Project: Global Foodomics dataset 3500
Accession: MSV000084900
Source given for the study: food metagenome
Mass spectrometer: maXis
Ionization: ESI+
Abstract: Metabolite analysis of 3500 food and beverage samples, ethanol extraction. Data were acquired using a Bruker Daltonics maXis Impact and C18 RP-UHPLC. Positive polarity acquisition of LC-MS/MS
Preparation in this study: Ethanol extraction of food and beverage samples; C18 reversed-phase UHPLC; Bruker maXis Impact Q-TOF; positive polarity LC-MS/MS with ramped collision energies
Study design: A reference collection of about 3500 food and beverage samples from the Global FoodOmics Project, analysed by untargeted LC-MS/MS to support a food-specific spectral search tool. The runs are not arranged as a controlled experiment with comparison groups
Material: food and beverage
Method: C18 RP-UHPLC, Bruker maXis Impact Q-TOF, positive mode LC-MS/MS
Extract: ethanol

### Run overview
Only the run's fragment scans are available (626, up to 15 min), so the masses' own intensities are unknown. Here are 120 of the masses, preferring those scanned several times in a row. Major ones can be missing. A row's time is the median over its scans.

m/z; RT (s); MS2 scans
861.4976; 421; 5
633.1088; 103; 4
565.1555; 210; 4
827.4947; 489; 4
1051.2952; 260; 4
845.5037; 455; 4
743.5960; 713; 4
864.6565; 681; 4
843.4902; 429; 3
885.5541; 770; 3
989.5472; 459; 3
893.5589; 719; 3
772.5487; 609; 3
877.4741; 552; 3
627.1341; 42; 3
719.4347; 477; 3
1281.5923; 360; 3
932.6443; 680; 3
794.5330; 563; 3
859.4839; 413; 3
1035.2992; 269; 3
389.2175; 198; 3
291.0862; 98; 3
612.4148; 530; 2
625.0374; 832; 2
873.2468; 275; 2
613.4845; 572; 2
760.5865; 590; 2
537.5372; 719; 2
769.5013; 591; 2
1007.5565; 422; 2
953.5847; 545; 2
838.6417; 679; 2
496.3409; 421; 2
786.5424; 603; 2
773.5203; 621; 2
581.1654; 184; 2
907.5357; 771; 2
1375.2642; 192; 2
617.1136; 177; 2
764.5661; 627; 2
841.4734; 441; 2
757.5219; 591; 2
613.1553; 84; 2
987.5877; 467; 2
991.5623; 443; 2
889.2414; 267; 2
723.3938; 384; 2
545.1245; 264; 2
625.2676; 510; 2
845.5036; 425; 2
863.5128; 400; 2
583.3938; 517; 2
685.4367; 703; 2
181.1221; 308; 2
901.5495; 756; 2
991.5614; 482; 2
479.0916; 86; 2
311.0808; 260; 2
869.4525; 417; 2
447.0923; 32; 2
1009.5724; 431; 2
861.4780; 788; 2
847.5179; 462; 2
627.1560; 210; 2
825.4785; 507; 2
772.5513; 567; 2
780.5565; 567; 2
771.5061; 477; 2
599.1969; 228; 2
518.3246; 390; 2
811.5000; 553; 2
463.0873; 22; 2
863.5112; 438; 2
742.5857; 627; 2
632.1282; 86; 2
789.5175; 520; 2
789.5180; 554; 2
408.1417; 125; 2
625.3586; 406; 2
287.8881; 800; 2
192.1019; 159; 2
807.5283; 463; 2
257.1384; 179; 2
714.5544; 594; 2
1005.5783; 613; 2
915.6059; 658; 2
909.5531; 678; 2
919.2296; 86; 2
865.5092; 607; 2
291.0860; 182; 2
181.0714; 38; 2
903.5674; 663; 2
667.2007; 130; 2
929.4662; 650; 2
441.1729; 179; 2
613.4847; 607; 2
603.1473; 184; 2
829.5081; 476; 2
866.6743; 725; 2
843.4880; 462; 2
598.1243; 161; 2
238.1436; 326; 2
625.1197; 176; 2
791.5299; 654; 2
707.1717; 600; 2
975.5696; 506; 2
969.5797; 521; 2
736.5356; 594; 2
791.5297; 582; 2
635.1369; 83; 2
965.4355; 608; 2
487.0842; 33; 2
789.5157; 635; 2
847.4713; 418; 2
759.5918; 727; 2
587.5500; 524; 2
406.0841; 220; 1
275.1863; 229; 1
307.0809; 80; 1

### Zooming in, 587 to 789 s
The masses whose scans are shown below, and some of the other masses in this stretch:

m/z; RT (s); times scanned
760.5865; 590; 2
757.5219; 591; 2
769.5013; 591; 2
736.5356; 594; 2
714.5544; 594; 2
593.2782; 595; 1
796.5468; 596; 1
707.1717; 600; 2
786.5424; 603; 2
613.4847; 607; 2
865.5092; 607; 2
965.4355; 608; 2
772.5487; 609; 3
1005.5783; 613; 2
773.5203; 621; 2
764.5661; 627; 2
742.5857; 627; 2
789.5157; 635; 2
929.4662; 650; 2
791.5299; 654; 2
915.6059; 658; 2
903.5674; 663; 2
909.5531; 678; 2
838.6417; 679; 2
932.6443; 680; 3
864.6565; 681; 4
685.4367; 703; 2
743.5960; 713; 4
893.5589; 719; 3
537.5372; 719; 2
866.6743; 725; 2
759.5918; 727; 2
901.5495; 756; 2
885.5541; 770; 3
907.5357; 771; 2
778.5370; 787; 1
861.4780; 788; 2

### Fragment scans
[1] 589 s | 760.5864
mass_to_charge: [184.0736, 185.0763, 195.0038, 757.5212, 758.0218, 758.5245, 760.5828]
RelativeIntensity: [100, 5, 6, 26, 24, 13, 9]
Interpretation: Lipid: PC 34:1 (C42H82NO8P, [M+H]+). Only the total of carbons and double bonds is known.
Assigned peaks: 760.5828: precursor; 195.0038: C5H8O6P+; 184.0736: C5H15NO4P+

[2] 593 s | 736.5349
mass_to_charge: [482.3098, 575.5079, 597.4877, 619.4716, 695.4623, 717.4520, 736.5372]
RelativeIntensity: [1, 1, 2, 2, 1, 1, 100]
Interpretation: Tentatively the lipid HexCer 34:2;O3 (C40H75NO9, [M+Na]+). This scan alone may not settle the call.

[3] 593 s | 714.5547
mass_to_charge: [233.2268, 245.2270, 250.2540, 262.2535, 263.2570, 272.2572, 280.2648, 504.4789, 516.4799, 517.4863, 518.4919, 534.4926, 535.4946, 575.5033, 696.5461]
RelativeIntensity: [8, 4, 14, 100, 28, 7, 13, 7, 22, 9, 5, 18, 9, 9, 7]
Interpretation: Comes out with scan 2, and together they fit one molecule, C40H75NO9, as [M+Na]+ there and [M+H]+ here. Tentatively the lipid HexCer 34:2;O3 (C40H75NO9, [M+H]+).
Assigned peaks: 575.5033: C37H67O4+ loss of C3H9NO5; 518.4919: C34H64NO2+ loss of C6H12O7; 516.4799: C34H62NO2+ loss of C6H14O7; 504.4789: C33H62NO2+; 280.2648: C18H34NO+; 272.2572: C16H34NO2+; 262.2535: C18H32N+; 250.2540: C17H32N+; 245.2270: C18H29+; 233.2268: C17H29+

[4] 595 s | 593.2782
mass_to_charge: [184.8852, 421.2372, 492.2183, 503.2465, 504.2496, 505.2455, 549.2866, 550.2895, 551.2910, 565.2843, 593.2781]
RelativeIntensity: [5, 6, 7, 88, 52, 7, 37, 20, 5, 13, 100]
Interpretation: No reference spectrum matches. No formula scored well. Neutral losses: CO to 565.2843, CO2 to 549.2866.

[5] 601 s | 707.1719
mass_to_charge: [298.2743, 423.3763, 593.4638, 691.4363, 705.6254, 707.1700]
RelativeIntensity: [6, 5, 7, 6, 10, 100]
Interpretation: Likely siloxane background ion. This scan alone may not settle the call.

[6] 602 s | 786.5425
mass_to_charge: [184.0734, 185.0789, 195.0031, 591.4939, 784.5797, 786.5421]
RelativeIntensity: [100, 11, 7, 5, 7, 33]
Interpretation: Ion formula probably C46H77NO7P+. This scan alone may not settle the call.
Assigned peaks: 786.5421: precursor; 184.0734: C5H15NO4P+

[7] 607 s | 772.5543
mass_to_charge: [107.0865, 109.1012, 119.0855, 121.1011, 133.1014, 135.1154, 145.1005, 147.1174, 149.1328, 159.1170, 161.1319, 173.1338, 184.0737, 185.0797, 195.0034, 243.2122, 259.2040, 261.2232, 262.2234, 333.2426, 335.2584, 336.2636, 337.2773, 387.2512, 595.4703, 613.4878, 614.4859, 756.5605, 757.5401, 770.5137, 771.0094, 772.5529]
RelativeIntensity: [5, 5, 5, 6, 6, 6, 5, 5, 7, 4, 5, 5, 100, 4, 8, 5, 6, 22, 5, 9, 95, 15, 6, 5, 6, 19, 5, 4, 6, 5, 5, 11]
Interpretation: Probably PC 34:3;O, C42H78NO9P, as [M+H]+. This scan alone may not settle the call.
Assigned peaks: 772.5529: precursor; 614.4859: C35H69NO5P+ loss of C7H10O4; 335.2584: C21H35O3+; 333.2426: C21H33O3+; 259.2040: C18H27O+; 184.0737: C5H15NO4P+; 161.1319: C12H17+; 159.1170: C12H15+; 149.1328: C11H17+; 147.1174: C11H15+; 145.1005: C11H13+; 135.1154: C10H15+; 133.1014: C10H13+; 121.1011: C9H13+; 119.0855: C9H11+; 109.1012: C8H13+

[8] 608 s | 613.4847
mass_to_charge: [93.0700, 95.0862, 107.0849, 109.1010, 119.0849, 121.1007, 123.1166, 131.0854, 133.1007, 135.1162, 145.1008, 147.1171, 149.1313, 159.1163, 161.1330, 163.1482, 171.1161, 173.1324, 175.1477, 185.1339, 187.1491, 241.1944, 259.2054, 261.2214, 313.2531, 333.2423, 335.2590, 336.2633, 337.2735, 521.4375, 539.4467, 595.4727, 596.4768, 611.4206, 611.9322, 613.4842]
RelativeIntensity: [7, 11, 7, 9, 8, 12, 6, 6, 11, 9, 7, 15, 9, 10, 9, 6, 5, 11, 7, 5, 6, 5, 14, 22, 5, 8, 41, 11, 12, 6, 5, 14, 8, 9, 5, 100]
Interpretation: C39H65O5+; most likely C39H64O5 as [M+H]+. No structure assigned.
Assigned peaks: 613.4842: precursor; 596.4768: C39H64O4+•; 595.4727: C39H63O4+ loss of H2O; 539.4467: C36H59O3+ loss of C3H6O2; 521.4375: C36H57O2+ loss of C3H8O3; 337.2735: C21H37O3+; 335.2590: C21H35O3+; 333.2423: C21H33O3+; 313.2531: C22H33O+; 261.2214: C18H29O+; 259.2054: C18H27O+; 241.1944: C18H25+; 187.1491: C14H19+; 175.1477: C13H19+; 173.1324: C13H17+; 171.1161: C13H15+; 163.1482: C12H19+; 161.1330: C12H17+; 159.1163: C12H15+; 149.1313: C11H17+; 147.1171: C11H15+; 145.1008: C11H13+; 135.1162: C10H15+; 133.1007: C10H13+; 131.0854: C10H11+; 123.1166: C9H15+; 121.1007: C9H13+; 119.0849: C9H11+; 109.1010: C8H13+; 107.0849: C8H11+; 95.0862: C7H11+; 93.0700: C7H9+

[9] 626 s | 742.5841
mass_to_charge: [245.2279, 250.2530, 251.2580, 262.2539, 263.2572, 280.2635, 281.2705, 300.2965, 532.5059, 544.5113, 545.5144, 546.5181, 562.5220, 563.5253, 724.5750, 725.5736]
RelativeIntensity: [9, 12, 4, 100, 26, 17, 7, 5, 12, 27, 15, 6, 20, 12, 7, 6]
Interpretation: C42H80NO9+; most likely C42H79NO9 as [M+H]+. No structure assigned.
Assigned peaks: 724.5750: C42H78NO8+ loss of H2O; 562.5220: C36H68NO3+ loss of C6H12O6; 545.5144: C33H69O5+ loss of C9H11NO4; 544.5113: C36H66NO2+ loss of C6H14O7; 532.5059: C35H66NO2+; 280.2635: C18H34NO+; 262.2539: C18H32N+; 250.2530: C17H32N+

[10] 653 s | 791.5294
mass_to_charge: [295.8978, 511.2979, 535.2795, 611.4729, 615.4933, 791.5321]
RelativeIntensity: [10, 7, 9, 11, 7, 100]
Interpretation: Ion formula probably C42H77N2NaO8P+. This ion alone may not settle the call.

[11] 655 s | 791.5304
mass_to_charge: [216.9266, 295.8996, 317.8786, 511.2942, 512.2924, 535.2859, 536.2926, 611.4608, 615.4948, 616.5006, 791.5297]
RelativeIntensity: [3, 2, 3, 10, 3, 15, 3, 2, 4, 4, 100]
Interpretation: Ion formula probably C42H77N2NaO8P+. This ion alone may not settle the call.
Assigned peaks: 791.5297: precursor; 535.2859: C26H45N2NaO6P+; 512.2924: C27H45O7P+•; 511.2942: C26H44N2O6P+

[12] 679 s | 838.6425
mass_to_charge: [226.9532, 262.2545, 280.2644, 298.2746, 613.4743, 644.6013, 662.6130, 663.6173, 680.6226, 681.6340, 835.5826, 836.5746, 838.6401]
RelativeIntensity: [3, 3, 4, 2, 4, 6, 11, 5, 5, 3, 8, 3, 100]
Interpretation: Ion formula probably C46H89NNaO10+. This ion alone may not settle the call.

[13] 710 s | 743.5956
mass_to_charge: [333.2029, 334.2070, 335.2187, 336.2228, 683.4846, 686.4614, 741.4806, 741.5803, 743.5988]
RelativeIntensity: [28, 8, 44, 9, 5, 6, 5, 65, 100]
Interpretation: Ion formula probably C48H80NaO4+.

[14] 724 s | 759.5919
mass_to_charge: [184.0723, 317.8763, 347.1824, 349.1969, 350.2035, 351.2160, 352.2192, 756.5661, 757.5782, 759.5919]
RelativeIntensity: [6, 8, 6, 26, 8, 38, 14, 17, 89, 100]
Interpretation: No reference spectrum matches. Formula candidates: C43H84O8P+, score 0.30; C50H79O5+, score 0.09.

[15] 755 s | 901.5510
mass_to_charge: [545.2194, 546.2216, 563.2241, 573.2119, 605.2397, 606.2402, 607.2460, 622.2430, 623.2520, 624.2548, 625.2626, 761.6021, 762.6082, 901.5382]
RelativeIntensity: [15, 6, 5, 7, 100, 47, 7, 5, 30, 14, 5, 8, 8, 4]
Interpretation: [M+H]+ of C55H72N4O7; a weak lead is C=Cc1c(C)c2cc3nc(c4c5[nH]c(cc6nc(cc1[nH]2)C(C=O)=C6CC)c(C)c5C(=O)C4(O)C(=O)OC)C(CCC(=O)OCC=C(C)CCCC(C)CCCC(C)CCCC(C)C)C3C or something close to it. Likely class: Tetrapyrroles and derivatives.
Assigned peaks: 901.5382: precursor; 625.2626: C35H37N4O7+; 623.2520: C35H35N4O7+; 605.2397: C35H33N4O6+; 573.2119: C34H29N4O5+; 563.2241: C33H31N4O5+; 545.2194: C33H29N4O4+

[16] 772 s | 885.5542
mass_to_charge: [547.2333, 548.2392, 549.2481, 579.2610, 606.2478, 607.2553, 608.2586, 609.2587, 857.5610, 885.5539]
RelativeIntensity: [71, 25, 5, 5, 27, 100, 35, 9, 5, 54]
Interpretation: C55H73N4O6+; most likely C55H72N4O6 as [M+H]+. No structure assigned. Likely class: Tetrapyrroles and derivatives.
Assigned peaks: 885.5539: precursor; 857.5610: C54H73N4O5+ loss of CO; 607.2553: C35H35N4O6+; 606.2478: C35H34N4O6+•; 579.2610: C34H35N4O5+; 549.2481: C33H33N4O4+; 547.2333: C33H31N4O4+

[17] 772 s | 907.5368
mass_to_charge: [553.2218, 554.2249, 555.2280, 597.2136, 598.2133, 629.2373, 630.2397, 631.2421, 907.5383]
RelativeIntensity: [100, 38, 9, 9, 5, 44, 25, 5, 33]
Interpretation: Comes out with scan 16, and the two masses fit one molecule, C55H72N4O6, as [M+H]+ there and [M+Na]+ here. So this ion is probably C55H72N4NaO6+.
Assigned peaks: 907.5383: precursor; 630.2397: C35H35N4NaO6+•; 597.2136: C34H30N4NaO5+
Structure candidates for C55H72N4O6 [M+Na]+, most likely first: Pheophytin-b, C=Cc1c(C)c2cc3nc(c4c5[nH]c(cc6nc(cc1[nH]2)C(C=O)=C6CC)c(C)c5C(=O)C4C(=O)OC)C(CCC(=O)OCC=C(C)CCCC(C)CCCC(C)CCCC(C)C)C3C (0.12); other (0.88)

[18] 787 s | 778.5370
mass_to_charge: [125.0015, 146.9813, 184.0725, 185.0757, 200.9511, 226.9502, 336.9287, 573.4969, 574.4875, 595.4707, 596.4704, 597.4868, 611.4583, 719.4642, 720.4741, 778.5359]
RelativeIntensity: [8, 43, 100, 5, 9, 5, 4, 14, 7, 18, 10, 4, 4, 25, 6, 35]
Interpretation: [M+H]+ of PC 36:6, C44H76NO8P.
Assigned peaks: 778.5359: precursor; 719.4642: C41H68O8P+ loss of C3H9N; 611.4583: C39H64O3P+ loss of C5H13NO5; 573.4969: C34H70O4P+; 184.0725: C5H15NO4P+

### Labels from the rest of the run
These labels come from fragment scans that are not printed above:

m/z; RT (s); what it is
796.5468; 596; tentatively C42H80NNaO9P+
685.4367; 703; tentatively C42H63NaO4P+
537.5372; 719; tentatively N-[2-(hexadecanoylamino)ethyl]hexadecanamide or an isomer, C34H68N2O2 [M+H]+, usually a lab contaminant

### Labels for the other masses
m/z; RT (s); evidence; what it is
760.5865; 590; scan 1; PC 34:1, C42H82NO8P [M+H]+
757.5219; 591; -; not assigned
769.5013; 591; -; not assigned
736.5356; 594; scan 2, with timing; probably [M+Na]+ of the molecule that gives 714.5544 (tentatively HexCer 34:2;O3)
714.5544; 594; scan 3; tentatively HexCer 34:2;O3, C40H75NO9 [M+H]+
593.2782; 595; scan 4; not assigned
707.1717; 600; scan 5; probably a siloxane background ion
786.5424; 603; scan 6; tentatively C46H77NO7P+
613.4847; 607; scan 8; probably C39H64O5 [M+H]+
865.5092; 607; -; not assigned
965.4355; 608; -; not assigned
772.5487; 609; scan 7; likely PC 34:3;O, C42H78NO9P [M+H]+
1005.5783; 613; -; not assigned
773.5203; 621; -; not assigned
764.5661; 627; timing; probably [M+Na]+ of the molecule that gives 742.5857 (C42H79NO9)
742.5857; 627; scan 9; probably C42H79NO9 [M+H]+
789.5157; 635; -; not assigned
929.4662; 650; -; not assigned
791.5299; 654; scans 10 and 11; tentatively C42H77N2NaO8P+
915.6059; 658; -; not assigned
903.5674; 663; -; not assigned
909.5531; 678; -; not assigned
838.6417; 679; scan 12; tentatively C46H89NNaO10+
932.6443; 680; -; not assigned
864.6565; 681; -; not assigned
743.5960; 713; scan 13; tentatively C48H80NaO4+
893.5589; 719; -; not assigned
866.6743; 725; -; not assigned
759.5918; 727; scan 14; not assigned
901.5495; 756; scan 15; tentatively C=Cc1c(C)c2cc3nc(c4c5[nH]c(cc6nc(cc1[nH]2)C(C=O)=C6CC)c(C)c5C(=O)C4(O)C(=O)OC)C(CCC(=O)OCC=C(C)CCCC(C)CCCC(C)CCCC(C)C)C3C or an isomer, C55H72N4O7 [M+H]+
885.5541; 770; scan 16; probably C55H72N4O6 [M+H]+
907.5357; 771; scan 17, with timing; probably [M+Na]+ of the molecule that gives 885.5541 (C55H72N4O6)
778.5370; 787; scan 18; PC 36:6, C44H76NO8P [M+H]+
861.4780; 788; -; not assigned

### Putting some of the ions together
- At 594 s, 2 masses probably come from one molecule, tentatively HexCer 34:2;O3 (C40H75NO9): 714.5544 [M+H]+ and 736.5356 [M+Na]+.
- At 627 s, 2 masses probably come from one molecule, C42H79NO9: 742.5857 [M+H]+ and 764.5661 [M+Na]+.
- At 770 s, 2 masses probably come from one molecule, C55H72N4O6: 885.5541 [M+H]+ and 907.5357 [M+Na]+.